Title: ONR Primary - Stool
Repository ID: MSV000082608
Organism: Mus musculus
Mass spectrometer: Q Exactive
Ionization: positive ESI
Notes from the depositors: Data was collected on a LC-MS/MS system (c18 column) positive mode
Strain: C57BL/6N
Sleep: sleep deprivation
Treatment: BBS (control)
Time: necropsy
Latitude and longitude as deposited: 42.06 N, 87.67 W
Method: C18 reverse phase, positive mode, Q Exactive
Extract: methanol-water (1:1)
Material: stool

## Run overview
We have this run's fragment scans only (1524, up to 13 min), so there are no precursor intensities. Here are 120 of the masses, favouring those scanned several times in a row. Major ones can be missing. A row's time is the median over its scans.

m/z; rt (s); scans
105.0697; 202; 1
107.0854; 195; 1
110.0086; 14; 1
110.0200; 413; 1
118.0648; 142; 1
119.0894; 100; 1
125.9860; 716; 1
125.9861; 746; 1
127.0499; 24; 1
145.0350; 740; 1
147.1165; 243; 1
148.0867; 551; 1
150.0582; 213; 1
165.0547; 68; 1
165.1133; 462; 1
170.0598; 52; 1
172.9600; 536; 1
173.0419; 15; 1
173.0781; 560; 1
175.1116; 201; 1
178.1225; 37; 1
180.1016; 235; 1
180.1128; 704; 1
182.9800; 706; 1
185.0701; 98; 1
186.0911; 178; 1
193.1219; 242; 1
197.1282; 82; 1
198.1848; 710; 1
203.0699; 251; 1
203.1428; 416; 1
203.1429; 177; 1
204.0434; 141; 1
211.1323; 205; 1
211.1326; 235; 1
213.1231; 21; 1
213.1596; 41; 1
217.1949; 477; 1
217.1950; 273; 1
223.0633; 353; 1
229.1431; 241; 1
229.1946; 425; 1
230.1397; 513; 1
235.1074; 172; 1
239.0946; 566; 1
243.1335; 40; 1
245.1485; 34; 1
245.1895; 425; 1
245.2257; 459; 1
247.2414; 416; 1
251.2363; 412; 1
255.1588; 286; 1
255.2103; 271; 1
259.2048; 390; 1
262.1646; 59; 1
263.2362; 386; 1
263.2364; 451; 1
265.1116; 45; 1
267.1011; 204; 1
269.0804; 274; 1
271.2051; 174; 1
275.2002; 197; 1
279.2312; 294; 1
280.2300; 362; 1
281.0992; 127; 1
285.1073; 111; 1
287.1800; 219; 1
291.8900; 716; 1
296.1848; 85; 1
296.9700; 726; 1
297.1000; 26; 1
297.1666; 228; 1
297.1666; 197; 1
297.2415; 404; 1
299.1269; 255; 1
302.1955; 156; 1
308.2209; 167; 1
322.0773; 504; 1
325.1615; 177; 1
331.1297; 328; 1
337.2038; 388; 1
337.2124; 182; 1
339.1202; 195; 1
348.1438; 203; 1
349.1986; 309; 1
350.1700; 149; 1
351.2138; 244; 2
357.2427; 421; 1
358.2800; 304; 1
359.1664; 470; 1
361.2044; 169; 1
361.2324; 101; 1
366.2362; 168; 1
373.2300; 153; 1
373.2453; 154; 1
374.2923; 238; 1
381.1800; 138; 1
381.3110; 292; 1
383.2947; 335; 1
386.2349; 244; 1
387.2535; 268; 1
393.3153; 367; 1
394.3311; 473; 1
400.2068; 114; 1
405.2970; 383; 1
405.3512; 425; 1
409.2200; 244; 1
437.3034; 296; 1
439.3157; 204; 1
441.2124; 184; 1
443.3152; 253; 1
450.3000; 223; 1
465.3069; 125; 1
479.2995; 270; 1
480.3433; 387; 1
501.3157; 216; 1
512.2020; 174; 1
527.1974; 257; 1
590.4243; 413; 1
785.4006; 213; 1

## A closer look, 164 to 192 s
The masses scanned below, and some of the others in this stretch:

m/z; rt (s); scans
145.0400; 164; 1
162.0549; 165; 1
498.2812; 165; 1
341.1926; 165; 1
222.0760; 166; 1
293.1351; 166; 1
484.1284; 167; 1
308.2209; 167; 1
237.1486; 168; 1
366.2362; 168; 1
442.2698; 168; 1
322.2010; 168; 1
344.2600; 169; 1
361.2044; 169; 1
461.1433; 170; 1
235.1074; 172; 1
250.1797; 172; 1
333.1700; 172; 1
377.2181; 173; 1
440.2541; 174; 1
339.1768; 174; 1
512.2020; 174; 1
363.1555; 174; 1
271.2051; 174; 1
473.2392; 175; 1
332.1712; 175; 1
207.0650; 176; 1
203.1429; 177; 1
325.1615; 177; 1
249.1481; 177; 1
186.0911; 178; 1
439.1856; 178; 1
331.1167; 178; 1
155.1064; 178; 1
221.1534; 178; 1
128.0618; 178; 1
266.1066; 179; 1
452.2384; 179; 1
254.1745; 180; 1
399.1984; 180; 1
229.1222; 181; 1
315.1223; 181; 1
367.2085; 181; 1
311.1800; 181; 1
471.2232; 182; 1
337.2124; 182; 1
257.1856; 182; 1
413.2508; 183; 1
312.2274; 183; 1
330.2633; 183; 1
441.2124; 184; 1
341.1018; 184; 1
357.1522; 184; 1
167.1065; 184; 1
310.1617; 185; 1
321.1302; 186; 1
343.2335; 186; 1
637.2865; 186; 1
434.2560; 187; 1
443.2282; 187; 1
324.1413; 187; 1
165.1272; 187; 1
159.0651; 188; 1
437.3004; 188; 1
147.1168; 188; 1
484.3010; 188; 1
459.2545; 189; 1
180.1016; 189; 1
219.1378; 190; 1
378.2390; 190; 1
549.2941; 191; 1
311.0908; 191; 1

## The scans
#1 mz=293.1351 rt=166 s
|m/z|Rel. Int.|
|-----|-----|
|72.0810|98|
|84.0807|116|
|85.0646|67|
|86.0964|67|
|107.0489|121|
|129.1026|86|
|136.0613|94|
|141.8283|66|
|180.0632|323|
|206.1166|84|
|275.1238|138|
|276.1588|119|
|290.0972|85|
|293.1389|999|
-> Ranked ion formulas (unconfirmed): C12H17N6O3+, score 0.85. If right, neutral C12H16N6O3, [M+H]+. Under C12H17N6O3+: fragment formulas: 275.1238 C12H15N6O2+, 136.0613 C5H6N5+, 129.1026 C6H13N2O+, 107.0489 C7H7O+, 86.0964 C5H12N+, 85.0646 C5H9O+, 84.0807 C5H10N+, 72.0810 C4H10N+. Neutral losses: H2O to 275.1238.

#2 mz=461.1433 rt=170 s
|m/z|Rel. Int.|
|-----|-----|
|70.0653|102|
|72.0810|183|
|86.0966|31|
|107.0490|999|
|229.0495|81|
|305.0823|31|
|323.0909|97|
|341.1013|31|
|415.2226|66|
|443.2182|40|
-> By mass alone: 107.0490 C7H7O+, 72.0810 C4H10N+, 70.0653 C4H8N+.

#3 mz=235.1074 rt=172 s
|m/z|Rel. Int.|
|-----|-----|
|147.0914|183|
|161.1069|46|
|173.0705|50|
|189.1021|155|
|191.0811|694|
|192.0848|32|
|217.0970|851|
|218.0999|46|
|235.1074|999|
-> [M+H]+ of C12H14N2O3; best candidate, uncertain: 4-(2-hydroxyethyl)-6,7-dimethyl-1H-quinoxaline-2,3-dione, Cc1cc2[nH]c(=O)c(=O)n(CCO)c2cc1C.
Candidates for C12H14N2O3 [M+H]+, with the chance of each:
- 4-(2-hydroxyethyl)-6,7-dimethyl-1H-quinoxaline-2,3-dione, Cc1cc2[nH]c(=O)c(=O)n(CCO)c2cc1C, p=56%
- something else, p=44%
Assigned peaks:
- 235.1074: C12H15N2O3+ (precursor)
- 217.0970: C12H13N2O2+
- 191.0811: C10H11N2O2+
- 189.1021: C11H13N2O+
- 173.0705: C10H9N2O+
- 161.1069: C10H13N2+
- 147.0914: C9H11N2+

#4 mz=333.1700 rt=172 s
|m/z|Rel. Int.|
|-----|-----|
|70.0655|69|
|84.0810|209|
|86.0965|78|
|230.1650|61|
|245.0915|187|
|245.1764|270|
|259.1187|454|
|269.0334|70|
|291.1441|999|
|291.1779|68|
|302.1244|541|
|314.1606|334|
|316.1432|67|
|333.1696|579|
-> By mass alone: 86.0965 C5H12N+, 84.0810 C5H10N+, 70.0655 C4H8N+. Possible markers: 84.0810 (lysine or pipecolate immonium).

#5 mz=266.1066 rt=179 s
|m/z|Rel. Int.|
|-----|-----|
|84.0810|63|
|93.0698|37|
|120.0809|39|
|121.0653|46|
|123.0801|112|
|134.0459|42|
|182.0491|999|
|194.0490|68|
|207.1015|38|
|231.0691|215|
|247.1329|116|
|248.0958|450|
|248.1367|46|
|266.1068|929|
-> Likely CSc1nc(NCC=C(C)CO)c2[nH]cnc2n1 (C11H15N5OS, [M+H]+). Likely class: Imidazopyrimidines.
Candidates for C11H15N5OS [M+H]+, with the chance of each:
- CSc1nc(NCC=C(C)CO)c2[nH]cnc2n1, p=77%
- something else, p=23%
Assigned peaks:
- 266.1068: C11H16N5OS+ (precursor)
- 248.0958: C11H14N5S+
- 231.0691: C11H11N4S+
- 194.0490: C7H8N5S+ (*CNc1nc(SC)nc2nc[nH]c12)
- 182.0491: C6H8N5S+ (*Nc1nc(SC)nc2nc[nH]c12)
- 134.0459: C5H4N5+
- 123.0801: C8H11O+
- 121.0653: C8H9O+
- 84.0810: C5H10N+

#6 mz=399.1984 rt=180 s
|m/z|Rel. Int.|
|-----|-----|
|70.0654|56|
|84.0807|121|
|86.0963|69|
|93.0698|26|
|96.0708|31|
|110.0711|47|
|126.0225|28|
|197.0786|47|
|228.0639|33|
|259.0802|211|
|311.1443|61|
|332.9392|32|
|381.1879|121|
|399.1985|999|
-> Ranked ion formulas (unconfirmed): C16H27N6O6+, score 0.29. Neutral losses: H2O to 381.1879. By mass alone: 110.0711 C5H8N3+, 93.0698 C7H9+, 86.0963 C5H12N+, 84.0807 C5H10N+, 70.0654 C4H8N+. Possible markers: 110.0711 (histidine immonium), 86.0963 (leucine or isoleucine immonium), 84.0807 (lysine or pipecolate immonium).

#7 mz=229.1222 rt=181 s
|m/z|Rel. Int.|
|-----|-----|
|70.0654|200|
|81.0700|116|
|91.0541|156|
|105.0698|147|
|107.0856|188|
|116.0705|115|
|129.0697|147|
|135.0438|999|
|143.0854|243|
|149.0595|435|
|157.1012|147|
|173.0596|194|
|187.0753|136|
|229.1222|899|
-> Neutral losses: C3H6 to 187.0753, C4H8 to 173.0596. By mass alone: 157.1012 C12H13+, 143.0854 C11H11+, 129.0697 C10H9+, 107.0856 C8H11+, 105.0698 C8H9+, 91.0541 C7H7+, 81.0700 C6H9+, 70.0654 C4H8N+. Possible markers: 91.0541 (benzyl or tropylium), 70.0654 (proline immonium).

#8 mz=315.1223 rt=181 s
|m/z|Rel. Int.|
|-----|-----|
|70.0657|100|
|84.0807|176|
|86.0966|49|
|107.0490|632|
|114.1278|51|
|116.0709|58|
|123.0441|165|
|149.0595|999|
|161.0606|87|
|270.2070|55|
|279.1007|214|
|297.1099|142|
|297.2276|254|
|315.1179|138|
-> Neutral losses: 2 H2O to 279.1007. By mass alone: 123.0441 C7H7O2+, 116.0709 C5H10NO2+, 114.1278 C7H16N+, 107.0490 C7H7O+, 84.0807 C5H10N+, 70.0657 C4H8N+. Possible markers: 84.0807 (lysine or pipecolate immonium).

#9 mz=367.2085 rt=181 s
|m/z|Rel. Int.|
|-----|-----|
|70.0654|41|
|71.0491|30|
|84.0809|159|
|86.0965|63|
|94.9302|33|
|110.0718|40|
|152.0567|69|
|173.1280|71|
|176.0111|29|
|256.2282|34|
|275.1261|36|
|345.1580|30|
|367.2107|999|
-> By mass alone: 86.0965 C5H12N+, 84.0809 C5H10N+, 71.0491 C4H7O+, 70.0654 C4H8N+. Possible markers: 86.0965 (leucine or isoleucine immonium), 84.0809 (lysine or pipecolate immonium), 70.0654 (proline immonium).

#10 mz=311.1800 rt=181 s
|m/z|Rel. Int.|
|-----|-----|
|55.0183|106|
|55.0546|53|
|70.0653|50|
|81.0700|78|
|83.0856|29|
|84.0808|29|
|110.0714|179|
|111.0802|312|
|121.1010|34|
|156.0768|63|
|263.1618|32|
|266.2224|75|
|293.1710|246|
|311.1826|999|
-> By mass alone: 121.1010 C9H13+, 84.0808 C5H10N+, 83.0856 C6H11+, 81.0700 C6H9+, 70.0653 C4H8N+, 55.0546 C4H7+, 55.0183 C3H3O+. Possible markers: 70.0653 (proline immonium).

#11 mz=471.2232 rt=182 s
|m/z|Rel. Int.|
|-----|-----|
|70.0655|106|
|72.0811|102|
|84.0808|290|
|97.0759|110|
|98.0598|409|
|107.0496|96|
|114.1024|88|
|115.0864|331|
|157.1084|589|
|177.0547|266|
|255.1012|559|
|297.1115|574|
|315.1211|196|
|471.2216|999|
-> Ranked ion formulas (unconfirmed): C24H31N4O6+, score 0.10. By mass alone: 115.0864 C5H11N2O+, 114.1024 C5H12N3+, 107.0496 C7H7O+, 98.0598 C5H8NO+, 97.0759 C5H9N2+, 84.0808 C5H10N+, 72.0811 C4H10N+, 70.0655 C4H8N+. Possible markers: 84.0808 (lysine or pipecolate immonium), 70.0655 (proline immonium).

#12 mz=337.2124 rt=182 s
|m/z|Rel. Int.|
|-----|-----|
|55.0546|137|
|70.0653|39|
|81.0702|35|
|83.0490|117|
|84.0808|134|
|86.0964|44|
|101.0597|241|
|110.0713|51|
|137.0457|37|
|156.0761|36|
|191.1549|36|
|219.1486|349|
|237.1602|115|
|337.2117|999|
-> Best ion formula, uncertain: C18H29N2O4+. A better scan would help confirm this.
Assigned peaks:
- 337.2117: C18H29N2O4+ (precursor)
- 237.1602: C13H21N2O2+
- 219.1486: C13H19N2O+
- 191.1549: C12H19N2+
- 101.0597: C5H9O2+
- 86.0964: C5H12N+
- 84.0808: C5H10N+
- 83.0490: C5H7O+
- 81.0702: C6H9+
- 70.0653: C4H8N+
- 55.0546: C4H7+

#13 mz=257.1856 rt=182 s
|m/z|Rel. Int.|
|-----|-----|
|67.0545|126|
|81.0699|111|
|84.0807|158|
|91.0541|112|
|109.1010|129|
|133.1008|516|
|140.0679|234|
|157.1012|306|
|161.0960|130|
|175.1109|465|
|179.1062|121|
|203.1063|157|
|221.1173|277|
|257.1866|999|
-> Best ion formula, uncertain: C13H25N2O3+. A better scan would help confirm this.
Assigned peaks:
- 257.1866: C13H25N2O3+ (precursor)
- 179.1062: C11H15O2+
- 175.1109: C12H15O+
- 161.0960: C11H13O+
- 157.1012: C12H13+
- 133.1008: C10H13+
- 109.1010: C8H13+
- 91.0541: C7H7+
- 84.0807: C5H10N+
- 81.0699: C6H9+
- 67.0545: C5H7+

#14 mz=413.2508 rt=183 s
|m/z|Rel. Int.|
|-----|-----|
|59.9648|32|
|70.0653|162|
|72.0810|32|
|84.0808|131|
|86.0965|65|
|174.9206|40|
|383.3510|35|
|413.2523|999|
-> By mass alone: 86.0965 C5H12N+, 84.0808 C5H10N+, 72.0810 C4H10N+, 70.0653 C4H8N+. Possible markers: 86.0965 (leucine or isoleucine immonium), 84.0808 (lysine or pipecolate immonium), 70.0653 (proline immonium).

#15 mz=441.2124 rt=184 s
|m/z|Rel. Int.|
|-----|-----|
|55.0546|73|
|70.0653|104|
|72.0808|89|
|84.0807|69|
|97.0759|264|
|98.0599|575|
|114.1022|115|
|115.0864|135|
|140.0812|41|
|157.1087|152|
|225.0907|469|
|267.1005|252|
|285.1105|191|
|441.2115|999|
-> Ion C23H29N4O5+, likely [M+H]+ of C23H28N4O5; structure open.
Candidates for C23H28N4O5 [M+H]+, with the chance of each:
- N=C(N)NCCCCNC(=O)C1c2cc(CCC(=O)O)ccc2OC1c1ccc(O)cc1 (in silico), p=13%
- N=C(N)NCCCCNC(=O)C1C(c2ccc(O)cc2)C(C(=O)O)C1c1ccc(O)cc1 (in silico), p=3%
- something else, p=84%
Assigned peaks:
- 441.2115: C23H29N4O5+ (precursor)
- 267.1005: C17H15O3+
- 225.0907: C15H13O2+
- 157.1087: C6H13N4O+
- 140.0812: C6H10N3O+
- 115.0864: C5H11N2O+
- 114.1022: C5H12N3+
- 98.0599: C5H8NO+
- 97.0759: C5H9N2+
- 84.0807: C5H10N+
- 72.0808: C4H10N+
- 70.0653: C4H8N+
- 55.0546: C4H7+

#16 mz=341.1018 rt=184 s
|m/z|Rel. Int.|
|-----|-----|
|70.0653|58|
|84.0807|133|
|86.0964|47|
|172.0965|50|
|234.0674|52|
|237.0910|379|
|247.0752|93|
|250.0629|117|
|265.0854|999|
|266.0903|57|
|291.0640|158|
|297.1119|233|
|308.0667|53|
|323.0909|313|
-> Neutral losses: H2O to 323.0909, CO2 to 297.1119. By mass alone: 84.0807 C5H10N+, 70.0653 C4H8N+.

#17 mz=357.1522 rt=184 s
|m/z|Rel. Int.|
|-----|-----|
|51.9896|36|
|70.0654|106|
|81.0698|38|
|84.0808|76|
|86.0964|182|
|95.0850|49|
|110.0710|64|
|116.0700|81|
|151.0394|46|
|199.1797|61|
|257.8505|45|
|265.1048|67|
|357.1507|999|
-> By mass alone: 116.0700 C5H10NO2+, 110.0710 C5H8N3+, 95.0850 C7H11+, 86.0964 C5H12N+, 84.0808 C5H10N+, 81.0698 C6H9+, 70.0654 C4H8N+. Possible markers: 110.0710 (histidine immonium), 86.0964 (leucine or isoleucine immonium), 84.0808 (lysine or pipecolate immonium).

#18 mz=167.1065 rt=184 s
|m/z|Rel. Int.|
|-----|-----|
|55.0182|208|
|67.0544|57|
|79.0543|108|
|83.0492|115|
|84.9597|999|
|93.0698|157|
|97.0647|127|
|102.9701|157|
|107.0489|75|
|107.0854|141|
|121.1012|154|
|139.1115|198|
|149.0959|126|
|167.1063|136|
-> Ion formula C10H15O2+; adduct and structure open.
Assigned peaks:
- 167.1063: C10H15O2+ (precursor)
- 149.0959: C10H13O+
- 139.1115: C9H15O+
- 121.1012: C9H13+
- 107.0854: C8H11+
- 107.0489: C7H7O+
- 97.0647: C6H9O+
- 93.0698: C7H9+
- 83.0492: C5H7O+
- 79.0543: C6H7+
- 67.0544: C5H7+
- 55.0182: C3H3O+

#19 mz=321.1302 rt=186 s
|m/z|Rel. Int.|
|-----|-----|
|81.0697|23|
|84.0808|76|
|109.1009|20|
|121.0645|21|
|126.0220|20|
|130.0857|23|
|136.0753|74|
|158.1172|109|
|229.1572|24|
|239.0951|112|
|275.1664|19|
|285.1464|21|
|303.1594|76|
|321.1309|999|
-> By mass alone: 109.1009 C8H13+, 84.0808 C5H10N+, 81.0697 C6H9+. Possible markers: 84.0808 (lysine or pipecolate immonium).

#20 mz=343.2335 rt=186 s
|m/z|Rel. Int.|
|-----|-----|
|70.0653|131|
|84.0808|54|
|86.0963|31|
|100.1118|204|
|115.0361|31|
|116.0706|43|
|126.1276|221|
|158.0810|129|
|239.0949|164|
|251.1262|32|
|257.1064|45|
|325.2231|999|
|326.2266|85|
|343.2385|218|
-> Ranked ion formulas (unconfirmed): C16H31N4O4+, score 0.89. If right, neutral C16H30N4O4, [M+H]+. Under C16H31N4O4+: fragment formulas: 325.2231 C16H29N4O3+, 158.0810 C7H12NO3+, 126.1276 C8H16N+, 116.0706 C5H10NO2+, 100.1118 C6H14N+, 84.0808 C5H10N+, 70.0653 C4H8N+. Neutral losses: H2O to 325.2231.

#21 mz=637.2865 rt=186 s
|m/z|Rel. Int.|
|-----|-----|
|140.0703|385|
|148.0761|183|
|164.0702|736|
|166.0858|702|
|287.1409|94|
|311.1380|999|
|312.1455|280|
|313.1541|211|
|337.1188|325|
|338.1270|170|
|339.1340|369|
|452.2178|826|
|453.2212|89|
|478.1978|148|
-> Best ion formula, uncertain: C33H41N4O9+. A better scan would help confirm this.
Assigned peaks:
- 478.1978: C26H28N3O6+
- 452.2178: C25H30N3O5+
- 339.1340: C19H19N2O4+
- 338.1270: C22H16N3O+
- 337.1188: C19H17N2O4+
- 313.1541: C18H21N2O3+
- 312.1455: C18H20N2O3+•
- 311.1380: C18H19N2O3+
- 166.0858: C9H12NO2+
- 164.0702: C9H10NO2+
- 148.0761: C9H10NO+
- 140.0703: C7H10NO2+

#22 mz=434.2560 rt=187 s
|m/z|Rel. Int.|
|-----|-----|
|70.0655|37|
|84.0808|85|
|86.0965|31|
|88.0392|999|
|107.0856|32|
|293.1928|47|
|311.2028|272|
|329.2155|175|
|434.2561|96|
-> Ranked ion formulas (unconfirmed): C21H40NO6S+, score 0.50. By mass alone: 88.0392 C3H6NO2+, 84.0808 C5H10N+.

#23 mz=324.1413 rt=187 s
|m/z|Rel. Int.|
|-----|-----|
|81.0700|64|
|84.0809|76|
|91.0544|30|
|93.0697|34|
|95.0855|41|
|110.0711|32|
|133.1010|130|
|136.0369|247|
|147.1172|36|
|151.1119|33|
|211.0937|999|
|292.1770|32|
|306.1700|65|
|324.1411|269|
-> Best ion formula, uncertain: C14H23NNaO6+.
Assigned peaks:
- 324.1411: C14H23NNaO6+ (precursor)
- 211.0937: C9H16NaO4+
- 136.0369: C5H7NNaO2+
- 133.1010: C10H13+
- 95.0855: C7H11+
- 84.0809: C5H10N+
- 81.0700: C6H9+

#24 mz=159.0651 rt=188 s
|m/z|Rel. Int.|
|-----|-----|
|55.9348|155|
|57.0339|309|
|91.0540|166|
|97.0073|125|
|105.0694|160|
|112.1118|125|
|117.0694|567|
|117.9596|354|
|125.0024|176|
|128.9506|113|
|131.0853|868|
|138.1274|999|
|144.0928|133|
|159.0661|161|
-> Best ion formula, uncertain: C7H11O4+. A better scan would help confirm this.

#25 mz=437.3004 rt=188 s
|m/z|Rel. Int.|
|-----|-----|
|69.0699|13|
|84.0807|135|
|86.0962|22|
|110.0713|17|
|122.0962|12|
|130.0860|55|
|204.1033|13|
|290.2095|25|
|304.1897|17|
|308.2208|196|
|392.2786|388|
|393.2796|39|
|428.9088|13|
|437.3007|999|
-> Ranked ion formulas (unconfirmed): C24H41N2O5+, score 0.87. Under C24H41N2O5+: assigned ions: 392.2786 C23H38NO4+, 308.2208 C18H30NO3+, 304.1897 C18H26NO3+, 130.0860 C6H12NO2+, 86.0962 C5H12N+, 84.0807 C5H10N+. Neutral losses: CH3NO to 392.2786.

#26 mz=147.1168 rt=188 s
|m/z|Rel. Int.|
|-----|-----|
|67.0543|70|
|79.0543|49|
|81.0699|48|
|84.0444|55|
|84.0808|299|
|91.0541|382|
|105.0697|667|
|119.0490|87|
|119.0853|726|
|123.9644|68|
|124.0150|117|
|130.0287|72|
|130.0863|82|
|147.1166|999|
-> Neutral losses: C2H4 to 119.0853, C3H6 to 105.0697, C4H8 to 91.0541. By mass alone: 119.0853 C9H11+, 105.0697 C8H9+, 91.0541 C7H7+, 81.0699 C6H9+, 79.0543 C6H7+, 67.0543 C5H7+. Possible markers: 91.0541 (benzyl or tropylium).

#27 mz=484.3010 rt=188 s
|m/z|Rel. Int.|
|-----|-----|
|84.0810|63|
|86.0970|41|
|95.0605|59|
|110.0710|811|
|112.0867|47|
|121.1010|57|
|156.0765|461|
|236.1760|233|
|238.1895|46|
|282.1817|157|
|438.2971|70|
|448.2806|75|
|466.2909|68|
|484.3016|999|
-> Best ion formula, uncertain: C24H42N3O7+.
Assigned peaks:
- 484.3016: C24H42N3O7+ (precursor)
- 466.2909: C24H40N3O6+
- 448.2806: C24H38N3O5+
- 438.2971: C23H40N3O5+
- 282.1817: C14H24N3O3+
- 236.1760: C13H22N3O+
- 156.0765: C6H10N3O2+
- 121.1010: C9H13+
- 112.0867: C5H10N3+
- 110.0710: C5H8N3+
- 95.0605: C5H7N2+
- 86.0970: C5H12N+
- 84.0810: C5H10N+

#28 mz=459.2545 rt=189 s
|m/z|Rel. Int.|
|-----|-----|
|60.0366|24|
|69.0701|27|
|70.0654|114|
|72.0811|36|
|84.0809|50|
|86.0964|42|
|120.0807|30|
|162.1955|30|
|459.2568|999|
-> Best ion formula, uncertain: C28H32FN4O+. A better scan would help confirm this.
Candidates for C28H31FN4O [M+H]+, with the chance of each:
- CCC(c1nc2ccc(C#CC3CN(C4CCC4)C3)cc2n1-c1c(F)cccc1C=O)N(C)C, p=19%
- something else, p=81%
Assigned peaks:
- 459.2568: C28H32FN4O+ (precursor)
- 120.0807: C8H10N+
- 86.0964: C5H12N+
- 84.0809: C5H10N+
- 72.0811: C4H10N+
- 70.0654: C4H8N+
- 69.0701: C5H9+

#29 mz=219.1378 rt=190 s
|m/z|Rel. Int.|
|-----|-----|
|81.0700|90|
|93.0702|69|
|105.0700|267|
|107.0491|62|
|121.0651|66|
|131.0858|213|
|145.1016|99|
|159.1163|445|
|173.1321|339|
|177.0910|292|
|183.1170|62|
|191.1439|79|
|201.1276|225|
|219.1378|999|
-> Neutral losses: H2O to 201.1276, C3H6 to 177.0910, CH2O2 to 173.1321, C2H4O2 to 159.1163. By mass alone: 173.1321 C13H17+, 159.1163 C12H15+, 145.1016 C11H13+, 131.0858 C10H11+, 121.0651 C8H9O+, 107.0491 C7H7O+, 105.0700 C8H9+, 93.0702 C7H9+, 81.0700 C6H9+.

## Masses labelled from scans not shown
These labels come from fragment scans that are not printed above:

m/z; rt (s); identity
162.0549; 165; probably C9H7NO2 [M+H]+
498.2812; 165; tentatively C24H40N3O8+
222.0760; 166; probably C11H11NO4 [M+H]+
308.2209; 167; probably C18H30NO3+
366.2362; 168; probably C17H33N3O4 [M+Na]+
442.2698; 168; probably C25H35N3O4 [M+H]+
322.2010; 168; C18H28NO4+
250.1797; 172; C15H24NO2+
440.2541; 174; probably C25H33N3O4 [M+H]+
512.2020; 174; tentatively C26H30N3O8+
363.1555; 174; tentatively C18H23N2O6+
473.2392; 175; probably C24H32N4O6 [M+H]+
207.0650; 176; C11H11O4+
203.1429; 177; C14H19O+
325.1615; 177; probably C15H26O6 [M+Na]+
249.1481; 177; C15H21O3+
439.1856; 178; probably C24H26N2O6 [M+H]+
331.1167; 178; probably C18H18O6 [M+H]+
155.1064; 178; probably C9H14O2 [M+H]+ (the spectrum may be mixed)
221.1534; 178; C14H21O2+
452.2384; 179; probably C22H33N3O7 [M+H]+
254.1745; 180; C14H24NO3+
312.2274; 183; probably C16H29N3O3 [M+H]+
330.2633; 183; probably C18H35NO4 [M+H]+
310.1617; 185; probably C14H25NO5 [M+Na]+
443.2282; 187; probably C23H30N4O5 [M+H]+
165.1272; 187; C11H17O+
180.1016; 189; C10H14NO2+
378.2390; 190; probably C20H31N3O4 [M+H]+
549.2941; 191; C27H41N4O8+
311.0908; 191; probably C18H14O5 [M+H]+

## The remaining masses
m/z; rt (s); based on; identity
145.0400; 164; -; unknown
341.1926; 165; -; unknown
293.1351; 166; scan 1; unknown
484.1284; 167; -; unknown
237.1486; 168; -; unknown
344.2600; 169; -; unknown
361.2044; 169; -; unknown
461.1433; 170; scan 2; unknown
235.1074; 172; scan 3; tentatively 4-(2-hydroxyethyl)-6,7-dimethyl-1H-quinoxaline-2,3-dione, C12H14N2O3 [M+H]+
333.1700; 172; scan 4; unknown
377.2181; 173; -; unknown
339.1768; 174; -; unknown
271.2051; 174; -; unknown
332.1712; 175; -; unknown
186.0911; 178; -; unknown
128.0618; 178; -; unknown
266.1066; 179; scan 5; likely CSc1nc(NCC=C(C)CO)c2[nH]cnc2n1, C11H15N5OS [M+H]+
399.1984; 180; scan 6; unknown
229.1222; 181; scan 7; unknown
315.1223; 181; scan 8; unknown
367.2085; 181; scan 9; unknown
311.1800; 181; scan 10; unknown
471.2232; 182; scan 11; unknown
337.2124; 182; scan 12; tentatively C18H29N2O4+
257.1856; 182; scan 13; tentatively C13H25N2O3+
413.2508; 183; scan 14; unknown
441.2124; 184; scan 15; probably C23H28N4O5 [M+H]+
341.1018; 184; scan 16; unknown
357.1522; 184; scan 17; unknown
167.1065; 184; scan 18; C10H15O2+
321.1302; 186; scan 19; unknown
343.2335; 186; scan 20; unknown
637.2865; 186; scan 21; tentatively C33H41N4O9+
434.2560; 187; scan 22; unknown
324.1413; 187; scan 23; tentatively C14H23NNaO6+
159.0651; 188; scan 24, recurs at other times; tentatively C7H11O4+ (perhaps background, or a peak's tail)
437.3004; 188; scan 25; unknown
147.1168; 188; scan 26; unknown
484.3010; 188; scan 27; tentatively C24H42N3O7+
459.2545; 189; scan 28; tentatively C28H32FN4O+
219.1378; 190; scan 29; unknown